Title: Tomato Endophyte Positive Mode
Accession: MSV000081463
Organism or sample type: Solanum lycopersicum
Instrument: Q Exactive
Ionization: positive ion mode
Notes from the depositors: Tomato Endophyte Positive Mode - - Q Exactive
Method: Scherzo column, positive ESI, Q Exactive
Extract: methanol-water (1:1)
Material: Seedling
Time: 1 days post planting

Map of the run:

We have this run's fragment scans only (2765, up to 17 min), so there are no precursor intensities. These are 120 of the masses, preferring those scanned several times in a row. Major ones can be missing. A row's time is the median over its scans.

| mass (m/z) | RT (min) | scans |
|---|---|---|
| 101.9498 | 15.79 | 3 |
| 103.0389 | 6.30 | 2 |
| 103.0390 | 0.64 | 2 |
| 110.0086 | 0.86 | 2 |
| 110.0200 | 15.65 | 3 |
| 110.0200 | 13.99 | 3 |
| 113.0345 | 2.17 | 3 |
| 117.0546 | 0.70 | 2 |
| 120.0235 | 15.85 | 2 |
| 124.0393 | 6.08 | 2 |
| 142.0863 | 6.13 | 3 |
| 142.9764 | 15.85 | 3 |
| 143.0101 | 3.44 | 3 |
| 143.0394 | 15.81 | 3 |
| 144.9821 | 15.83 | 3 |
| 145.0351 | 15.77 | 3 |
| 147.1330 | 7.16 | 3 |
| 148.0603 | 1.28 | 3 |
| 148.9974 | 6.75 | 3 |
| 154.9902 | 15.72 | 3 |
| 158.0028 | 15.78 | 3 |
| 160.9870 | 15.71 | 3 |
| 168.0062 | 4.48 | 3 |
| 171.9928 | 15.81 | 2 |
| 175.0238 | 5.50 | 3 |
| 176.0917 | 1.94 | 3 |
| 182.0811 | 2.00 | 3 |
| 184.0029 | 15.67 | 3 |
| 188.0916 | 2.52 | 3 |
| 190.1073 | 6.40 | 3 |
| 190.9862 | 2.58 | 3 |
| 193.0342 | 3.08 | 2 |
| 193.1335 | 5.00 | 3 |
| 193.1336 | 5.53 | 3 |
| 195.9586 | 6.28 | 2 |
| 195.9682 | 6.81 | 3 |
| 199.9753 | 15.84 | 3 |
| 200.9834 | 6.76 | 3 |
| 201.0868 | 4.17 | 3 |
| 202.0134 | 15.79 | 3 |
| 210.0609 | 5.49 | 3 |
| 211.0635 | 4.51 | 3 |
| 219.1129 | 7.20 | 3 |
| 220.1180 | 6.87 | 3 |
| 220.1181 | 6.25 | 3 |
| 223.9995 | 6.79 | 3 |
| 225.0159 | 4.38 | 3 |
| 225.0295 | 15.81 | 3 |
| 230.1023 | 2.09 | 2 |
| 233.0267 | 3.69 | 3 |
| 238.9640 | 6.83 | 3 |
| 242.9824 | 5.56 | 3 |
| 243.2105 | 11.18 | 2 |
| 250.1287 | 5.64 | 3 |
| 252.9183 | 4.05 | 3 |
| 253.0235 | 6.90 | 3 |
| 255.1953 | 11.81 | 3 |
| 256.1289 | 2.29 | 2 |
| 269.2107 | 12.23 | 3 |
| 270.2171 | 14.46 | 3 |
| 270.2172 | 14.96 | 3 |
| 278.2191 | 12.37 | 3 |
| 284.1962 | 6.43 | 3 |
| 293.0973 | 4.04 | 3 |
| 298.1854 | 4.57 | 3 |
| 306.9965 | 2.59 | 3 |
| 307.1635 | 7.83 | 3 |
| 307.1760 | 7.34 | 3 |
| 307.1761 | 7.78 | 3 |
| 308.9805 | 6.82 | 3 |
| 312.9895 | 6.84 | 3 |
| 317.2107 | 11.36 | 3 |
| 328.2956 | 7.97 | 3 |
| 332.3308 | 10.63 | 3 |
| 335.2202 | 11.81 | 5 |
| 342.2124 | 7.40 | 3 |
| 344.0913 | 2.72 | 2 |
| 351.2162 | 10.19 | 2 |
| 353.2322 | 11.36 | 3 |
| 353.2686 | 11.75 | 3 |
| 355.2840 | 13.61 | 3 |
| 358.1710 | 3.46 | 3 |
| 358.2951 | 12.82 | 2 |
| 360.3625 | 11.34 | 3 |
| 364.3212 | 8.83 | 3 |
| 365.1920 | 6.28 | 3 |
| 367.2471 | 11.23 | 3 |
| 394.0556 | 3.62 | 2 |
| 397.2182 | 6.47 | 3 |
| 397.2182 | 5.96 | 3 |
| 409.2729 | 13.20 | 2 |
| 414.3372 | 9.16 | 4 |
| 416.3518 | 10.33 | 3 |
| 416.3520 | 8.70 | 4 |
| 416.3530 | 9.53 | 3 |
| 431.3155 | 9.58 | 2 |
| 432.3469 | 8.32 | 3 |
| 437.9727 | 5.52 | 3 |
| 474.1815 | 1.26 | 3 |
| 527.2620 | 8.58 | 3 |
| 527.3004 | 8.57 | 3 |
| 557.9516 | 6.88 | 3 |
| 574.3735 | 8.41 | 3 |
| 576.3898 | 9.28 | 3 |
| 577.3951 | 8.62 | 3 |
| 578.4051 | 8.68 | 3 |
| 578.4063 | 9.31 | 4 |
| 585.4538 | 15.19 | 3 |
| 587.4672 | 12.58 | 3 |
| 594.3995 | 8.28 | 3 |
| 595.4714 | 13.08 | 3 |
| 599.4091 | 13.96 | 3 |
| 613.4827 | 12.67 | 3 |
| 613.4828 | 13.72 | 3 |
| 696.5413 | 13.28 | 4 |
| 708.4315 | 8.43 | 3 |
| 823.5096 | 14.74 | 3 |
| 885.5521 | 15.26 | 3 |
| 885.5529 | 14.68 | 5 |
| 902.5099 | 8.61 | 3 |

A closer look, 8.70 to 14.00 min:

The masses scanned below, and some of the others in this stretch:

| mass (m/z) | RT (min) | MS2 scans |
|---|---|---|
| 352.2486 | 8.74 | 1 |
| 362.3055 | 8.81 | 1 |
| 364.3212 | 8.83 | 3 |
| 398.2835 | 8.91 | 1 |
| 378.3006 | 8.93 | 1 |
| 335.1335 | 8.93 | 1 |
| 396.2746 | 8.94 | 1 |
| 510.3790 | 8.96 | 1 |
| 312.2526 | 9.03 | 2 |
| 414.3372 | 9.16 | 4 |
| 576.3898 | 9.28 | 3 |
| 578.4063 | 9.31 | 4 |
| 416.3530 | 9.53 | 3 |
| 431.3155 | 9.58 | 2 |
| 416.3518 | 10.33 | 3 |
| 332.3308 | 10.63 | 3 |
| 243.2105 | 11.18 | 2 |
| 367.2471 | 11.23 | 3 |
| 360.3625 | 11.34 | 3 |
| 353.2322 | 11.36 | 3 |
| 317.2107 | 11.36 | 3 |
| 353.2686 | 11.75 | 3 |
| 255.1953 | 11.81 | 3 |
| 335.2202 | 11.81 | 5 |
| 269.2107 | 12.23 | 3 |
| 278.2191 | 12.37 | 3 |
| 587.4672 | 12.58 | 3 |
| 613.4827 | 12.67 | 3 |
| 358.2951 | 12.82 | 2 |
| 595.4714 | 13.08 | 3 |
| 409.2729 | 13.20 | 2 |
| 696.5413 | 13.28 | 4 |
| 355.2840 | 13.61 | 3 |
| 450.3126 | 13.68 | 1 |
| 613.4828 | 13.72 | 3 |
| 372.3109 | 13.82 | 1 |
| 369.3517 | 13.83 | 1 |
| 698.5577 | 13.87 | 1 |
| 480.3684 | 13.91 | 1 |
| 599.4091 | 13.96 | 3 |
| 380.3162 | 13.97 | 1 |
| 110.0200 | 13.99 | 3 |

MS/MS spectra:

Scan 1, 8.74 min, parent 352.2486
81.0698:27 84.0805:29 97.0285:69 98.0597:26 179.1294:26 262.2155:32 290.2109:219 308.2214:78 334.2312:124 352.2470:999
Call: Likely formula C20H33NO4 ([M+H]+, ion C20H34NO4+). Estimated probability 0.90.
Peaks: 81.0698 C6H9+; 84.0805 C5H10N+; 97.0285 C5H5O2+; 98.0597 C5H8NO+; 262.2155 C17H28NO+ (C3H6O3 lost); 290.2109 C18H28NO2+ (C2H6O2 lost); 308.2214 C18H30NO3+ (C2H4O lost); 352.2470 C20H34NO4+ (precursor)

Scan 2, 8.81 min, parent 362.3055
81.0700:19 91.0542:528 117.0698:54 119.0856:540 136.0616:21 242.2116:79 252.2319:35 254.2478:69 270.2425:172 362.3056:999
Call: [M]+ of C23H40NO2; a weak lead is C[N+](C)(CCCCCCCCCCCCCC(=O)O)Cc1ccccc1 or something close to it. Estimated probability 0.52.
Peaks: 91.0542 C7H7+; 117.0698 C9H9+; 119.0856 C9H11+; 242.2116 C14H28NO2+ (C9H12 lost); 252.2319 C16H30NO+ (C7H10O lost); 254.2478 C16H32NO+ (C7H8O lost); 270.2425 C16H32NO2+ (C7H8 lost); 362.3056 C23H40NO2+ (precursor)
Candidates for C23H40NO2 [M]+, with the chance of each: C[N+](C)(CCCCCCCCCCCCCC(=O)O)Cc1ccccc1 0.38; other 0.62

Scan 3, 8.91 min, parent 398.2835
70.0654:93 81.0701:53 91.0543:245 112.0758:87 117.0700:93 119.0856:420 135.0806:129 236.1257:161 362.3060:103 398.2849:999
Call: Mass differences fit HCl to 362.3060. By mass alone: 135.0806 C9H11O+, 119.0856 C9H11+, 117.0700 C9H9+, 112.0758 C6H10NO+, 91.0543 C7H7+, 81.0701 C6H9+, 70.0654 C4H8N+.

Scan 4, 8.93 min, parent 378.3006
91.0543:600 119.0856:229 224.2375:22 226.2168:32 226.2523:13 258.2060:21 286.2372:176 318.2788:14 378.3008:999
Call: The ion is C23H40NO3+. Estimated probability 0.97.
Peaks: 91.0543 C7H7+; 119.0856 C9H11+; 226.2168 C14H28NO+ (C9H12O2 lost); 286.2372 C16H32NO3+ (C7H8 lost); 378.3008 C23H40NO3+ (precursor)

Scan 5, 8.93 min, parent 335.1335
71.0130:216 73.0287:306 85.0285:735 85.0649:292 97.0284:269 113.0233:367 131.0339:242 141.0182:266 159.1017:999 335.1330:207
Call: The ion is C14H23O9+. Estimated probability 0.98.
Peaks: 71.0130 C3H3O2+; 73.0287 C3H5O2+; 85.0285 C4H5O2+; 85.0649 C5H9O+; 97.0284 C5H5O2+; 113.0233 C5H5O3+; 131.0339 C5H7O4+; 141.0182 C6H5O4+ (C8H18O5 lost); 159.1017 C8H15O3+ (C6H8O6 lost); 335.1330 C14H23O9+ (precursor)

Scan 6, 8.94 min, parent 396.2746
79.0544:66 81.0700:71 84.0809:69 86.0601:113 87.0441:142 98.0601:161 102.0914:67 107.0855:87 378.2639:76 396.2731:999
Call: Best ion formula, uncertain: C22H38NO5+. Estimated probability 0.78.
Peaks: 79.0544 C6H7+; 81.0700 C6H9+; 84.0809 C5H10N+; 86.0601 C4H8NO+; 87.0441 C4H7O2+; 98.0601 C5H8NO+; 102.0914 C5H12NO+; 107.0855 C8H11+; 378.2639 C22H36NO4+ (H2O lost); 396.2731 C22H38NO5+ (precursor)

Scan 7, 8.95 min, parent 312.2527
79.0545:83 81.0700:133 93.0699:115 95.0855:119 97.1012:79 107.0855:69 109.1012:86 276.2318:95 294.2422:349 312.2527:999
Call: The ion is C18H34NO3+. Estimated probability 0.99.
Peaks: 79.0545 C6H7+; 81.0700 C6H9+; 93.0699 C7H9+; 95.0855 C7H11+; 97.1012 C7H13+; 107.0855 C8H11+; 109.1012 C8H13+; 276.2318 C18H30NO+ (2 H2O lost); 294.2422 C18H32NO2+ (H2O lost); 312.2527 C18H34NO3+ (precursor)

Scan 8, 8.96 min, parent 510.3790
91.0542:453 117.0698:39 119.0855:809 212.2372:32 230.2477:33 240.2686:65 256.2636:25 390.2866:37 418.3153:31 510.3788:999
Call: Best ion formula, uncertain: C29H52NO6+. Estimated probability 0.70.
Peaks: 91.0542 C7H7+; 117.0698 C9H9+; 119.0855 C9H11+; 230.2477 C14H32NO+; 240.2686 C16H34N+; 390.2866 C20H40NO6+ (C9H12 lost); 510.3788 C29H52NO6+ (precursor)

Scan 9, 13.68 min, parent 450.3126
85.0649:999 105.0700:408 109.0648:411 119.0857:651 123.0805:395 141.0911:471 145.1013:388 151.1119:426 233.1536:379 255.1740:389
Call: Candidate ion formulas, none certain: C26H45NO3P+, score 0.15. By mass alone: 151.1119 C10H15O+, 145.1013 C11H13+, 141.0911 C8H13O2+, 123.0805 C8H11O+, 119.0857 C9H11+, 109.0648 C7H9O+, 105.0700 C8H9+, 85.0649 C5H9O+.

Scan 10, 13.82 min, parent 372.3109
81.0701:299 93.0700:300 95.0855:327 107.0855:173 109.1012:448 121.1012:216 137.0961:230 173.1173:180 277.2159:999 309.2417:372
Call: Best ion formula, uncertain: C21H42NO4+. Estimated probability 0.86.
Peaks: 81.0701 C6H9+; 93.0700 C7H9+; 95.0855 C7H11+; 107.0855 C8H11+; 109.1012 C8H13+; 121.1012 C9H13+; 137.0961 C9H13O+; 173.1173 C9H17O3+ (C12H25NO lost); 277.2159 C18H29O2+; 309.2417 C19H33O3+

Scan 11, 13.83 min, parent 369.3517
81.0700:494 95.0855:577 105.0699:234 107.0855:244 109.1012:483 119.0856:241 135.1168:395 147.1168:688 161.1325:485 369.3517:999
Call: The ion is C27H45+. Estimated probability 1.00.
Peaks: 81.0700 C6H9+; 95.0855 C7H11+; 105.0699 C8H9+; 107.0855 C8H11+; 109.1012 C8H13+; 119.0856 C9H11+; 135.1168 C10H15+; 147.1168 C11H15+; 161.1325 C12H17+; 369.3517 C27H45+ (precursor)

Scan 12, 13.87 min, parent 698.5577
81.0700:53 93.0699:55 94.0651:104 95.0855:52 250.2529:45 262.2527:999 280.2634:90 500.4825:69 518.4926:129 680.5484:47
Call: Likely formula C40H75NO8 ([M+H]+, ion C40H76NO8+). Estimated probability 0.99.
Peaks: 81.0700 C6H9+; 93.0699 C7H9+; 94.0651 C6H8N+; 95.0855 C7H11+; 250.2529 C17H32N+; 262.2527 C18H32N+; 280.2634 C18H34NO+; 500.4825 C34H62NO+ (C6H14O7 lost); 518.4926 C34H64NO2+ (C6H12O6 lost); 680.5484 C40H74NO7+ (H2O lost)

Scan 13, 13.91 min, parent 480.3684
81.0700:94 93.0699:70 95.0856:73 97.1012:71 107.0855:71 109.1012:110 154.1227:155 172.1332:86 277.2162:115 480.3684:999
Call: Best formula C28H49NO5 as [M+H]+; not identified further.
Peaks: 81.0700 C6H9+; 93.0699 C7H9+; 95.0856 C7H11+; 97.1012 C7H13+; 107.0855 C8H11+; 109.1012 C8H13+; 154.1227 C9H16NO+; 172.1332 C9H18NO2+; 277.2162 C18H29O2+; 480.3684 C28H50NO5+ (precursor)

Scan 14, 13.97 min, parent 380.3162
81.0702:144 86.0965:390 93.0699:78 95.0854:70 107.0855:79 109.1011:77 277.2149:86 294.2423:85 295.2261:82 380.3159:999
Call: The ion is C23H42NO3+. Estimated probability 0.97.
Peaks: 81.0702 C6H9+; 86.0965 C5H12N+; 93.0699 C7H9+; 95.0854 C7H11+; 107.0855 C8H11+; 109.1011 C8H13+; 277.2149 C18H29O2+ (C5H13NO lost); 294.2423 C18H32NO2+ (C5H10O lost); 295.2261 C18H31O3+ (C5H11N lost); 380.3159 C23H42NO3+ (precursor)

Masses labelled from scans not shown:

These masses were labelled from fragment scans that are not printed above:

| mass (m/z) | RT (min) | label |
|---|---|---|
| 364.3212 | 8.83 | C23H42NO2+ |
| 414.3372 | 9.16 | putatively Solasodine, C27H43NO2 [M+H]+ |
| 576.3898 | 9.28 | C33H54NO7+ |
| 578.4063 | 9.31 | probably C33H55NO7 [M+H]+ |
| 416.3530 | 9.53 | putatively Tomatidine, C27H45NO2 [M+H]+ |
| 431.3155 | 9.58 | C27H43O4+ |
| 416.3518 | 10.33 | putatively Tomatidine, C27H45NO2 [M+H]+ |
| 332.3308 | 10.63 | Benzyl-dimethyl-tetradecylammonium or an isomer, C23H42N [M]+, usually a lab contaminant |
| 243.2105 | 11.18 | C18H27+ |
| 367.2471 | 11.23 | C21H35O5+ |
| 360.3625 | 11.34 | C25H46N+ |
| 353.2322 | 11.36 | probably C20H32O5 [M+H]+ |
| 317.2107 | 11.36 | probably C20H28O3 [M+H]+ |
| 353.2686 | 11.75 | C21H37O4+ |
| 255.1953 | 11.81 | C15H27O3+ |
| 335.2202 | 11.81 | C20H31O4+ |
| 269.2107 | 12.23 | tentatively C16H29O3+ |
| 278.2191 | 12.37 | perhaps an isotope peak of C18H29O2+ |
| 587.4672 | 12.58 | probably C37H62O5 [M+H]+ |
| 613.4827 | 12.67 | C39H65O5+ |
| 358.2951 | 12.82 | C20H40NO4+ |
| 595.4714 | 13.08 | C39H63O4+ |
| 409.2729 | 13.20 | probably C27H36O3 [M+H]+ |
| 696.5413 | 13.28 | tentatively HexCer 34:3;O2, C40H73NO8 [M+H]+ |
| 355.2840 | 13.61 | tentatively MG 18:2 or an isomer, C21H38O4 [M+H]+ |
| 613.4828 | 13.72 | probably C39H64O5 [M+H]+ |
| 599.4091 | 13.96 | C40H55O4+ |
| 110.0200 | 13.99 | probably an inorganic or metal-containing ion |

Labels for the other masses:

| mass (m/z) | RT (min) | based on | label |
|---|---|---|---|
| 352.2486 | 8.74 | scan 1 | probably C20H33NO4 [M+H]+ |
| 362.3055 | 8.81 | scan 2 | tentatively C[N+](C)(CCCCCCCCCCCCCC(=O)O)Cc1ccccc1 or an isomer, C23H40NO2 [M]+ |
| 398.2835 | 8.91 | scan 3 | unknown |
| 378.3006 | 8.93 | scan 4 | C23H40NO3+ |
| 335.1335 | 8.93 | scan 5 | C14H23O9+ |
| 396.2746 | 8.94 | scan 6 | tentatively C22H38NO5+ |
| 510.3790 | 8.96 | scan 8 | tentatively C29H52NO6+ |
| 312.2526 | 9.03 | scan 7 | C18H34NO3+ |
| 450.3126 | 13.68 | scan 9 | unknown |
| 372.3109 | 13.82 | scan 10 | tentatively C21H42NO4+ |
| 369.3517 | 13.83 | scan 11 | C27H45+ |
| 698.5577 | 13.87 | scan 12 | probably C40H75NO8 [M+H]+ |
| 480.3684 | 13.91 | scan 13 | probably C28H49NO5 [M+H]+ |
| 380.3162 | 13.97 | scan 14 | C23H42NO3+ |